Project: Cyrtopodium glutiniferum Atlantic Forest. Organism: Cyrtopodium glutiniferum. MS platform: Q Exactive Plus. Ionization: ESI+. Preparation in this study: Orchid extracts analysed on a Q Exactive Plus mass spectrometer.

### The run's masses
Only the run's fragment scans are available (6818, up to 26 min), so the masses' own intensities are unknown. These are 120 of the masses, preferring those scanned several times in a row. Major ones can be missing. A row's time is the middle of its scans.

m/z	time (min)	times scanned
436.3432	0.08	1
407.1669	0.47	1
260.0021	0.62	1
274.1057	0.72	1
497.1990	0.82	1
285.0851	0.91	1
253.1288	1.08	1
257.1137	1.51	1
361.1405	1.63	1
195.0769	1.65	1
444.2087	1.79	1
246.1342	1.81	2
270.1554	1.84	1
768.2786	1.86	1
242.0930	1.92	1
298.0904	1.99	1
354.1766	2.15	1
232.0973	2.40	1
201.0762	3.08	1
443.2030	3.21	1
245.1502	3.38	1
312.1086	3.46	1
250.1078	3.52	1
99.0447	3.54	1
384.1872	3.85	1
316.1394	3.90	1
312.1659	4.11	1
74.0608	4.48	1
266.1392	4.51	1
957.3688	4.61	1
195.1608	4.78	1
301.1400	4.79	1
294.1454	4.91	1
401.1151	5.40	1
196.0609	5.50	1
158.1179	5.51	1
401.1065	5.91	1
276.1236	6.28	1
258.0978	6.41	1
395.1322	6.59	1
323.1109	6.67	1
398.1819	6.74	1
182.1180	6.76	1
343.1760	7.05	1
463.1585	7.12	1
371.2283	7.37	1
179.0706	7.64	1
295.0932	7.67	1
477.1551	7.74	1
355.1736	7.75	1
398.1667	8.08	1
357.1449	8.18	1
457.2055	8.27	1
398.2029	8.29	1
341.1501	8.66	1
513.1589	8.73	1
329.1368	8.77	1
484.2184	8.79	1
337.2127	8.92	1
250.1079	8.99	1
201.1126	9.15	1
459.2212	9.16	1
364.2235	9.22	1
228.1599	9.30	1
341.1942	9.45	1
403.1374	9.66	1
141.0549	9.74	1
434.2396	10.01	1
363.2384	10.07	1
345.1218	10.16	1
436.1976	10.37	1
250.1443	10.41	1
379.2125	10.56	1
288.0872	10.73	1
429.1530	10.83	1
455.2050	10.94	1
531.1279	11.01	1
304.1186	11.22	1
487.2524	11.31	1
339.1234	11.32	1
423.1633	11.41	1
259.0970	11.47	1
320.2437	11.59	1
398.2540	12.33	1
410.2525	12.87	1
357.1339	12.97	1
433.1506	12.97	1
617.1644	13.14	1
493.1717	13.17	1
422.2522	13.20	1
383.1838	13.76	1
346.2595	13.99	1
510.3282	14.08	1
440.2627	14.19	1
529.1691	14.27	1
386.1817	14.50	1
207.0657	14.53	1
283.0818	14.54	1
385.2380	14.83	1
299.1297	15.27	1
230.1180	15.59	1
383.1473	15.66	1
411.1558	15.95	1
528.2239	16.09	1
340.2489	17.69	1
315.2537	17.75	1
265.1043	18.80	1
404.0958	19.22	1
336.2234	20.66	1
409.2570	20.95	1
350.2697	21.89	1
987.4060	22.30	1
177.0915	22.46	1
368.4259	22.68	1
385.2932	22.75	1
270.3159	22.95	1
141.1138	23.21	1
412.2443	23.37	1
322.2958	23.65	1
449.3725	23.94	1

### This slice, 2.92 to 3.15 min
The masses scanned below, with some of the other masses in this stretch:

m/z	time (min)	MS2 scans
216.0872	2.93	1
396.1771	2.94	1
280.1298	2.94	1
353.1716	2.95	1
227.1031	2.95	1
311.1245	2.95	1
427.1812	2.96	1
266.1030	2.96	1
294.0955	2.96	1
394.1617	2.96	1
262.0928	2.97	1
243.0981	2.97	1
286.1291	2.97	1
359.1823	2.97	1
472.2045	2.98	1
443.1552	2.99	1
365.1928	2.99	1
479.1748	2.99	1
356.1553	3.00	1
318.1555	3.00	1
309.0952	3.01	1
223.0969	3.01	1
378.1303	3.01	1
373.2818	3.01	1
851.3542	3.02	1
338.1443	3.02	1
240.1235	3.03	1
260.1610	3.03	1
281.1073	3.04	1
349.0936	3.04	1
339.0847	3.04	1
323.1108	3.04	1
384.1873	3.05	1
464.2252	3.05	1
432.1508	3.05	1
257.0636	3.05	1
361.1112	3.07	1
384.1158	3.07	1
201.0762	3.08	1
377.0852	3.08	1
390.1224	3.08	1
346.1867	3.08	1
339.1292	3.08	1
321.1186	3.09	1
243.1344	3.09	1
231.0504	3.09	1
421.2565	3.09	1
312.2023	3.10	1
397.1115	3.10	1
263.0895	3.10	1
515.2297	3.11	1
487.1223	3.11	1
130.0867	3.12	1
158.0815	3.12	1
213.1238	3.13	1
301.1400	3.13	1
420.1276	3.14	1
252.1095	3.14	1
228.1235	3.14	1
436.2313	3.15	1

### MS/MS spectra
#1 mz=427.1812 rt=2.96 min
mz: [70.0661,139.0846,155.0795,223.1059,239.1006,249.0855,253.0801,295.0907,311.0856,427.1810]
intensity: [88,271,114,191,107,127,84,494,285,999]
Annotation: Tentatively CC(=O)NCCCNC(=O)CC(O)(CC(=O)NCCCN(O)C(C)=O)C(=O)O or a related isomer (C16H28N4O8, [M+Na]+). (p = 0.51).
Ranked candidates for C16H28N4O8 [M+Na]+: CC(=O)NCCCNC(=O)CC(O)(CC(=O)NCCCN(O)C(C)=O)C(=O)O (27%); other (73%)
Peaks: 427.1810 C16H28N4NaO8+ precursor; 249.0855 C10H14N2NaO4+; 155.0795 C5H12N2NaO2+; 139.0846 C5H12N2NaO+; 70.0661 C4H8N+

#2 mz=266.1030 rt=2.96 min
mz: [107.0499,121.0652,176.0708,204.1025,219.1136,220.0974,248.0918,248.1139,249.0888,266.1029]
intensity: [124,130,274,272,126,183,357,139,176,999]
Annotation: C13H16NO5+; most likely C13H15NO5 as [M+H]+. No structure assigned. (p = 0.78).
Ranked candidates for C13H15NO5 [M+H]+: CC12C=CC3(O1)C(C(=O)N1CCCOC13)C2C(=O)O (18%); other (82%)
Peaks: 266.1029 C13H16NO5+ precursor; 220.0974 C12H14NO3+ (loss of CH2O2); 204.1025 C12H14NO2+ (loss of CH2O3); 176.0708 C10H10NO2+ (loss of C3H6O3); 121.0652 C8H9O+; 107.0499 C7H7O+

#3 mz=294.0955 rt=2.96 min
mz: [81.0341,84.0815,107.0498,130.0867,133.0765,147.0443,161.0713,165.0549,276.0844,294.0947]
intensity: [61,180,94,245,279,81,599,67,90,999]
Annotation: Ion formula probably C12H17NNaO6+. This ion alone may not settle the call.

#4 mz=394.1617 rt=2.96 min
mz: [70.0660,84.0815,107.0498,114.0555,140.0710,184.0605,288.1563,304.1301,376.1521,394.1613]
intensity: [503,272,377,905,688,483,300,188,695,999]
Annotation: Ion formula probably C18H24N3O7+. (p = 0.79).
Peaks: 394.1613 C18H24N3O7+ precursor; 376.1521 C18H22N3O6+ (loss of H2O); 304.1301 C15H18N3O4+ (loss of C3H6O3); 184.0605 C8H10NO4+; 140.0710 C7H10NO2+; 114.0555 C5H8NO2+; 107.0498 C7H7O+; 84.0815 C5H10N+; 70.0660 C4H8N+

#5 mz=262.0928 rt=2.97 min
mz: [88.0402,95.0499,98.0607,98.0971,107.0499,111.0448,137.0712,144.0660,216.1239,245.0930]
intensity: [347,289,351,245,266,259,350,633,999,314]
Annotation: Ion formula probably C10H16NO7+. (p = 0.79). Likely class: Carboxylic acids and derivatives.
Peaks: 144.0660 C6H10NO3+; 111.0448 C6H7O2+; 107.0499 C7H7O+; 98.0971 C6H12N+; 98.0607 C5H8NO+; 95.0499 C6H7O+; 88.0402 C3H6NO2+

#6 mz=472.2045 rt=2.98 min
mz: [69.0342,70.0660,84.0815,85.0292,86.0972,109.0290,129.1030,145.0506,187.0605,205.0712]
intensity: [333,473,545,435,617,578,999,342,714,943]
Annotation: Small ions: 145.0506 C6H9O4+, 129.1030 C6H13N2O+, 109.0290 C6H5O2+, 86.0972 C5H12N+, 85.0292 C4H5O2+, 84.0815 C5H10N+, 69.0342 C4H5O+. Often a marker: 86.0972 (leucine or isoleucine immonium), 84.0815 (lysine or pipecolate immonium); isomers are possible. No confident formula. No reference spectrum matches.

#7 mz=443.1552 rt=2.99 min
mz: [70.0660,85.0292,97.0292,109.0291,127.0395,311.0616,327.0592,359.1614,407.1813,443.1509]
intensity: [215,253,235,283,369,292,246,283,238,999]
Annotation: Appears at about the same time as scan 1, and together they fit one molecule, C16H28N4O8, as [M+Na]+ there and [M+K]+ here. Going by this scan only: Small ions: 127.0395 C6H7O3+, 109.0291 C6H5O2+, 97.0292 C5H5O2+, 85.0292 C4H5O2+. No confident formula. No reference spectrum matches.

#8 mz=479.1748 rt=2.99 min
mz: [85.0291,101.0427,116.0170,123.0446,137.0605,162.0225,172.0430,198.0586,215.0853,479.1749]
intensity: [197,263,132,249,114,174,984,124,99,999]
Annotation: Small ions: 137.0605 C8H9O2+, 123.0446 C7H7O2+, 85.0291 C4H5O2+. No confident formula. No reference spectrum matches.

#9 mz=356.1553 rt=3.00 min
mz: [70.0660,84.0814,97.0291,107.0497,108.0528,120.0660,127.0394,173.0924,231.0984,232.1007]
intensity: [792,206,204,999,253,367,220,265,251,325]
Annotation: Ion formula probably C13H26NO10+. This scan alone may not settle the call. (p = 0.51).
Peaks: 127.0394 C6H7O3+; 107.0497 C7H7O+; 97.0291 C5H5O2+

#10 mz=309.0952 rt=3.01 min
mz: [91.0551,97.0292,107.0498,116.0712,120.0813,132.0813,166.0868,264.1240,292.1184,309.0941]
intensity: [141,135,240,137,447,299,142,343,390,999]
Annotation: Small ions: 132.0813 C9H10N+, 120.0813 C8H10N+, 116.0712 C5H10NO2+, 107.0498 C7H7O+, 97.0292 C5H5O2+, 91.0551 C7H7+. Often a marker: 120.0813 (phenylalanine immonium), 91.0551 (benzyl or tropylium); isomers are possible. No confident formula. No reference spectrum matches.

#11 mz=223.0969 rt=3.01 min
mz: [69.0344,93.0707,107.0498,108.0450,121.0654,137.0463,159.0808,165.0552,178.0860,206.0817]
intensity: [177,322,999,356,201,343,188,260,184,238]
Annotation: C12H15O4+; most likely C12H14O4 as [M+H]+. No structure assigned. (p = 0.83).
Peaks: 165.0552 C9H9O3+ (loss of C3H6O); 159.0808 C11H11O+ (loss of CH2O2 + H2O); 121.0654 C8H9O+; 107.0498 C7H7O+; 93.0707 C7H9+; 69.0344 C4H5O+

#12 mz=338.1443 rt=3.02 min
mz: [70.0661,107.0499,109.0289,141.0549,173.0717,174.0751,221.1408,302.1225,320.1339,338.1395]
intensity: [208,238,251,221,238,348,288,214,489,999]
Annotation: Neutral losses: H2O to 320.1339. Small ions: 109.0289 C6H5O2+, 107.0499 C7H7O+. No confident formula. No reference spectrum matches.

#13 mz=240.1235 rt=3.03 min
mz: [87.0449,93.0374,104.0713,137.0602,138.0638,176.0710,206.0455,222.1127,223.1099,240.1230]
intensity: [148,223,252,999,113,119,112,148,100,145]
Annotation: C12H18NO4+; most likely C12H17NO4 as [M+H]+. No structure assigned. (p = 0.84).
Peaks: 240.1230 C12H18NO4+ precursor; 222.1127 C12H16NO3+ (loss of H2O); 176.0710 C10H10NO2+; 137.0602 C8H9O2+; 104.0713 C4H10NO2+; 87.0449 C4H7O2+

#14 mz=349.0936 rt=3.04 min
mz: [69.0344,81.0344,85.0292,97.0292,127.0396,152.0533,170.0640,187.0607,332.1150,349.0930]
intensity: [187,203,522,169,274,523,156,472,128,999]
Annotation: Small ions: 127.0396 C6H7O3+, 97.0292 C5H5O2+, 85.0292 C4H5O2+, 81.0344 C5H5O+. No confident formula. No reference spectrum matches.

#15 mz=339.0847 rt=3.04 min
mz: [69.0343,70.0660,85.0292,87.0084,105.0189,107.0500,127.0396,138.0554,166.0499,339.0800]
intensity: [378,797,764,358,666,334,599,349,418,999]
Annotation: Small ions: 138.0554 C7H8NO2+, 127.0396 C6H7O3+, 107.0500 C7H7O+, 105.0189 C3H5O4+, 87.0084 C3H3O3+, 85.0292 C4H5O2+, 69.0343 C4H5O+. No confident formula. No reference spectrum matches.

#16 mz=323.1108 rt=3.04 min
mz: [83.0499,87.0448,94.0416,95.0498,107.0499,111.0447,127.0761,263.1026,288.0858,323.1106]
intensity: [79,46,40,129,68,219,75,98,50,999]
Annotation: Small ions: 127.0761 C7H11O2+, 111.0447 C6H7O2+, 107.0499 C7H7O+, 95.0498 C6H7O+, 87.0448 C4H7O2+, 83.0499 C5H7O+. No confident formula. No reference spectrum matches.

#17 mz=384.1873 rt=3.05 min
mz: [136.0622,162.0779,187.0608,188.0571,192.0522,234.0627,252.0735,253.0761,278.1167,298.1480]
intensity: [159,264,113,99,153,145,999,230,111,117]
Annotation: Small ions: 162.0779 C7H8N5+, 136.0622 C5H6N5+. Often a marker: 136.0622 (protonated adenine); isomers are possible. No confident formula. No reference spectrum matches.

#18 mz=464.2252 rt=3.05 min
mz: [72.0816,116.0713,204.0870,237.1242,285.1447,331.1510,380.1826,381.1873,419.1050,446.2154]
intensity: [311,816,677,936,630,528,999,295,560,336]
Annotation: C19H34N3O10+; most likely C19H33N3O10 as [M+H]+. No structure assigned. (p = 0.75).
Ranked candidates for C19H33N3O10 [M+H]+: CC(C)C(NC(=O)C(CO)NCC(=O)C(O)C(O)C(O)CO)C(=O)N1CCCC1C(=O)O (in silico) (10%); other (90%)
Peaks: 446.2154 C19H32N3O9+ (loss of H2O); 380.1826 C18H26N3O6+; 331.1510 C14H23N2O7+; 237.1242 C12H17N2O3+; 204.0870 C8H14NO5+; 116.0713 C5H10NO2+; 72.0816 C4H10N+

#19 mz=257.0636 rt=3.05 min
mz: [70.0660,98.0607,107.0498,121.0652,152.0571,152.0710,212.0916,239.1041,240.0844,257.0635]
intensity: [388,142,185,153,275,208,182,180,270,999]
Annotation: Small ions: 152.0710 C8H10NO2+, 107.0498 C7H7O+, 98.0607 C5H8NO+. No confident formula. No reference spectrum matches.

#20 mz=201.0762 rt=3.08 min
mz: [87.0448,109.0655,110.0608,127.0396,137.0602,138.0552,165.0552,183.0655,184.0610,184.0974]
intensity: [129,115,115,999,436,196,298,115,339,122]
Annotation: C9H13O5+; most likely C9H12O5 as [M+H]+. No structure assigned. (p = 0.84).
Peaks: 183.0655 C9H11O4+ (loss of H2O); 165.0552 C9H9O3+ (loss of 2 H2O); 137.0602 C8H9O2+ (loss of CH2O2 + H2O); 127.0396 C6H7O3+ (loss of C3H6O2); 109.0655 C7H9O+ (loss of C2H4O4); 87.0448 C4H7O2+

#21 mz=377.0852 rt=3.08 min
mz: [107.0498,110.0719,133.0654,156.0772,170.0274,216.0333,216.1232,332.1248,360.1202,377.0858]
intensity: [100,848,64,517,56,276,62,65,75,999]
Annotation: The ion is C13H22KO10+. This ion alone may not settle the call.

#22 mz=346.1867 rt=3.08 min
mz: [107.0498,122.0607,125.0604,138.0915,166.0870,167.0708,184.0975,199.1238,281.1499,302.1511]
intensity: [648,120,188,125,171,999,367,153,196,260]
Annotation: Ion formula probably C16H28NO7+. (p = 0.78).
Peaks: 184.0975 C9H14NO3+; 167.0708 C9H11O3+; 166.0870 C9H12NO2+; 125.0604 C7H9O2+; 107.0498 C7H7O+

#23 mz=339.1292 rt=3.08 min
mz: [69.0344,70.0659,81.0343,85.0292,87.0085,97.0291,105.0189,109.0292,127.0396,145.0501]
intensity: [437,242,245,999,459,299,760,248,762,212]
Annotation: Small ions: 145.0501 C6H9O4+, 127.0396 C6H7O3+, 109.0292 C6H5O2+, 105.0189 C3H5O4+, 97.0291 C5H5O2+, 87.0085 C3H3O3+, 85.0292 C4H5O2+, 81.0343 C5H5O+, 70.0659 C4H8N+. Often a marker: 70.0659 (proline immonium); isomers are possible. No confident formula. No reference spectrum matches.

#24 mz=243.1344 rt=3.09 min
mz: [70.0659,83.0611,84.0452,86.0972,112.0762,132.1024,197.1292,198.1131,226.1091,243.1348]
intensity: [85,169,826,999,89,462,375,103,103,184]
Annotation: The ion is C11H19N2O4+. (p = 1.00). Likely class: Carboxylic acids and derivatives.
Peaks: 243.1348 C11H19N2O4+ precursor; 226.1091 C11H16NO4+ (loss of NH3); 198.1131 C10H16NO3+ (loss of CH3NO); 197.1292 C10H17N2O2+ (loss of CH2O2); 132.1024 C6H14NO2+; 112.0762 C6H10NO+; 86.0972 C5H12N+; 84.0452 C4H6NO+; 83.0611 C4H7N2+; 70.0659 C4H8N+

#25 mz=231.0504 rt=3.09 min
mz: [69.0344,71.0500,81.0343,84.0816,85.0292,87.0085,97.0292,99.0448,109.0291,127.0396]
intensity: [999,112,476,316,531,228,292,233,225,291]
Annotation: Small ions: 127.0396 C6H7O3+, 109.0291 C6H5O2+, 99.0448 C5H7O2+, 97.0292 C5H5O2+, 87.0085 C3H3O3+, 85.0292 C4H5O2+, 81.0343 C5H5O+, 71.0500 C4H7O+. No confident formula. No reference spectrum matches.

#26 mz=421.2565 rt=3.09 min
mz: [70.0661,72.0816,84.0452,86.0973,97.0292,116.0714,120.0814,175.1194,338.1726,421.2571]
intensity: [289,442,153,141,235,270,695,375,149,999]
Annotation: C20H33N6O4+; most likely C20H32N6O4 as [M+H]+. No structure assigned. (p = 0.99). Likely class: Polypeptides.
Ranked candidates for C20H32N6O4 [M+H]+: Val-Phe-Arg, CC(C)C(N)C(=O)NC(Cc1ccccc1)C(=O)NC(CCCN=C(N)N)C(=O)O (43%); phenylalanylvalylarginine, CC(C)C(NC(=O)C(N)Cc1ccccc1)C(=O)NC(CCCN=C(N)N)C(=O)O (3%); other (54%)
Peaks: 421.2571 C20H33N6O4+ precursor; 175.1194 C6H15N4O2+; 120.0814 C8H10N+; 116.0714 C5H10NO2+; 97.0292 C5H5O2+; 86.0973 C5H12N+; 84.0452 C4H6NO+; 72.0816 C4H10N+; 70.0661 C4H8N+

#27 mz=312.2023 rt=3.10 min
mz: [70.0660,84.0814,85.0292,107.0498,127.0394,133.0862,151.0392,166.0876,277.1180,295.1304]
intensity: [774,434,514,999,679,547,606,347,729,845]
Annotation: Small ions: 166.0876 C9H12NO2+, 133.0862 C6H13O3+, 107.0498 C7H7O+, 85.0292 C4H5O2+, 84.0814 C5H10N+. Often a marker: 133.0862 (polyethylene glycol unit), 84.0814 (lysine or pipecolate immonium); isomers are possible. No confident formula. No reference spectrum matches.

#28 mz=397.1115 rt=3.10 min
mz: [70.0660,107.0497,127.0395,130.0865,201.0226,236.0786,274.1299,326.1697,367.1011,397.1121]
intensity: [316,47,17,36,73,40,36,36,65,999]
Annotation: Neutral losses: CH2O to 367.1011. Small ions: 130.0865 C6H12NO2+, 127.0395 C6H7O3+, 107.0497 C7H7O+. No confident formula. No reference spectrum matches.

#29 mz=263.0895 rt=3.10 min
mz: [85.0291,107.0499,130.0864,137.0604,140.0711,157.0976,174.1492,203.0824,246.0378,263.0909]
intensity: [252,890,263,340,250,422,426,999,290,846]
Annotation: Small ions: 157.0976 C7H13N2O2+, 140.0711 C7H10NO2+, 137.0604 C8H9O2+, 107.0499 C7H7O+, 85.0291 C4H5O2+. No confident formula. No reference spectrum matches.

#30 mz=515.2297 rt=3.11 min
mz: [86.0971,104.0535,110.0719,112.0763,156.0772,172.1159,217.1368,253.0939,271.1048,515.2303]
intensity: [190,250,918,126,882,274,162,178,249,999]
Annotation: C21H35N6O7S+; most likely C21H34N6O7S as [M+H]+. No structure assigned. (p = 1.00). Likely class: Polypeptides.
Peaks: 515.2303 C21H35N6O7S+ precursor; 271.1048 C10H15N4O5+; 253.0939 C10H13N4O4+; 172.1159 C9H18NS+; 156.0772 C6H10N3O2+; 110.0719 C5H8N3+; 104.0535 C4H10NS+; 86.0971 C5H12N+

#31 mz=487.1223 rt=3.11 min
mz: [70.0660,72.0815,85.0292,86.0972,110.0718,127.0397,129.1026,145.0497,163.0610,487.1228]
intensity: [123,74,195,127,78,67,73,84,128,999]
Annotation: Small ions: 163.0610 C6H11O5+, 129.1026 C6H13N2O+, 127.0397 C6H7O3+, 110.0718 C5H8N3+, 86.0972 C5H12N+, 85.0292 C4H5O2+, 72.0815 C4H10N+. Often a marker: 163.0610 (hexose oxonium), 110.0718 (histidine immonium), 86.0972 (leucine or isoleucine immonium); isomers are possible. No confident formula. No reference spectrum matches.

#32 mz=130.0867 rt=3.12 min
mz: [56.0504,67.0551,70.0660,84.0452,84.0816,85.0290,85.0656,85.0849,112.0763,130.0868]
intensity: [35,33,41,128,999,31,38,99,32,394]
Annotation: The ion is C6H12NO2+. (p = 1.00). Likely class: Carboxylic acids and derivatives.
Peaks: 130.0868 C6H12NO2+ precursor; 84.0816 C5H10N+ (loss of CH2O2); 84.0452 C4H6NO+ (loss of C2H6O); 70.0660 C4H8N+ (loss of C2H4O2)

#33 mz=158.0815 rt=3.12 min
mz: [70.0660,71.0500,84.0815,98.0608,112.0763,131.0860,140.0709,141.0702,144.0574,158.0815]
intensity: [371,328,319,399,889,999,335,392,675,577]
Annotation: C7H12NO3+; most likely C7H11NO3 as [M+H]+. No structure assigned. (p = 0.72).
Peaks: 158.0815 C7H12NO3+ precursor; 140.0709 C7H10NO2+ (loss of H2O); 112.0763 C6H10NO+ (loss of CH2O2); 98.0608 C5H8NO+ (loss of C2H4O2); 84.0815 C5H10N+ (loss of C2H2O3); 71.0500 C4H7O+ (loss of C3H5NO2); 70.0660 C4H8N+ (loss of C3H4O3)

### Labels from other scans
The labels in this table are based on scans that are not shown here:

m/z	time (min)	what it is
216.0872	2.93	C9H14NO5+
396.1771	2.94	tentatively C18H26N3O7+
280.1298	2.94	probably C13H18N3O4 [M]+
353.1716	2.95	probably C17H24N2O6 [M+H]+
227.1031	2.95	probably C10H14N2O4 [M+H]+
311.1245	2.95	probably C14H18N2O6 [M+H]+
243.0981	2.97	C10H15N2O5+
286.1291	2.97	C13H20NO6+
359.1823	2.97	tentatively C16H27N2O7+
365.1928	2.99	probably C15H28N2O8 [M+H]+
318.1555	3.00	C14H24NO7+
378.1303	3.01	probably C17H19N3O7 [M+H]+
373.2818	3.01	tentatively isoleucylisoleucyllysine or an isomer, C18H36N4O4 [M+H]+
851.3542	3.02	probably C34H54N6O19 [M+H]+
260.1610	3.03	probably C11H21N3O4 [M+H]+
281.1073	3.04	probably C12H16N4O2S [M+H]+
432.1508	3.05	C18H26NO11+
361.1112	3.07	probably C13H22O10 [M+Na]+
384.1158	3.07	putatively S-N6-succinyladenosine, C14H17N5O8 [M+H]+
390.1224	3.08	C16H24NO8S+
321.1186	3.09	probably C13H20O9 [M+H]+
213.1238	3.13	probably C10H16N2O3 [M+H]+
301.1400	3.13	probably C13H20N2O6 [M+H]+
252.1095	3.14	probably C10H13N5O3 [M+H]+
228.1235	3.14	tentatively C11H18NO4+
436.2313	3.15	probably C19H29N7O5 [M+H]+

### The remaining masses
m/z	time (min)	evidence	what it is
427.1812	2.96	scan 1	tentatively CC(=O)NCCCNC(=O)CC(O)(CC(=O)NCCCN(O)C(C)=O)C(=O)O or an isomer, C16H28N4O8 [M+Na]+
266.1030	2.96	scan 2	probably C13H15NO5 [M+H]+
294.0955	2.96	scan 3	tentatively C12H17NNaO6+
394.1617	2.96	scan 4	tentatively C18H24N3O7+
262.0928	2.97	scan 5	tentatively C10H16NO7+
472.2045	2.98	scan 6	no label
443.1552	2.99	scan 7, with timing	probably [M+K]+ of the molecule that gives 427.1812 (C16H28N4O8)
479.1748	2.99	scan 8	no label
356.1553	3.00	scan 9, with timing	probably [M+NH4]+ of the molecule that gives 361.1112 (C13H22O10)
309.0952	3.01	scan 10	no label
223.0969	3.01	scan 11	probably C12H14O4 [M+H]+
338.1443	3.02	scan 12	no label
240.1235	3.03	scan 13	probably C12H17NO4 [M+H]+
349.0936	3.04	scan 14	no label
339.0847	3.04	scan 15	no label
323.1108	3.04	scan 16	no label
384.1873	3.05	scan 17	no label
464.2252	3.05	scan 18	probably C19H33N3O10 [M+H]+
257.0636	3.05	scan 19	no label
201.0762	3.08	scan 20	probably C9H12O5 [M+H]+
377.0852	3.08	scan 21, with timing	probably [M+K]+ of the molecule that gives 361.1112 (C13H22O10)
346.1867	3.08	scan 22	tentatively C16H28NO7+
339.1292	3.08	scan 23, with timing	probably [M+H]+ of the molecule that gives 361.1112 (C13H22O10)
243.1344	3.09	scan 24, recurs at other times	C11H19N2O4+ (perhaps background, or a peak's tail)
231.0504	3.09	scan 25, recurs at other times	no label (perhaps background, or a peak's tail)
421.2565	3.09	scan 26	probably C20H32N6O4 [M+H]+
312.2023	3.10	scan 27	no label
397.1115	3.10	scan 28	no label
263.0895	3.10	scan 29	no label
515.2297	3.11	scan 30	probably C21H34N6O7S [M+H]+
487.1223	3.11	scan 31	no label
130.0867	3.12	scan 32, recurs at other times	C6H12NO2+ (perhaps background, or a peak's tail)
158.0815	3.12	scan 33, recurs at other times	probably C7H11NO3 [M+H]+ (perhaps background, or a peak's tail)
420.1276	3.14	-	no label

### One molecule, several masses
- At 2.96 min, 2 masses probably come from one molecule, tentatively CC(=O)NCCCNC(=O)CC(O)(CC(=O)NCCCN(O)C(C)=O)C(=O)O or an isomer (C16H28N4O8): 427.1812 [M+Na]+ and 443.1552 [M+K]+.
- At 3.07 min, 4 masses probably come from one molecule, C13H22O10: 361.1112 [M+Na]+, 339.1292 [M+H]+, 356.1553 [M+NH4]+ and 377.0852 [M+K]+.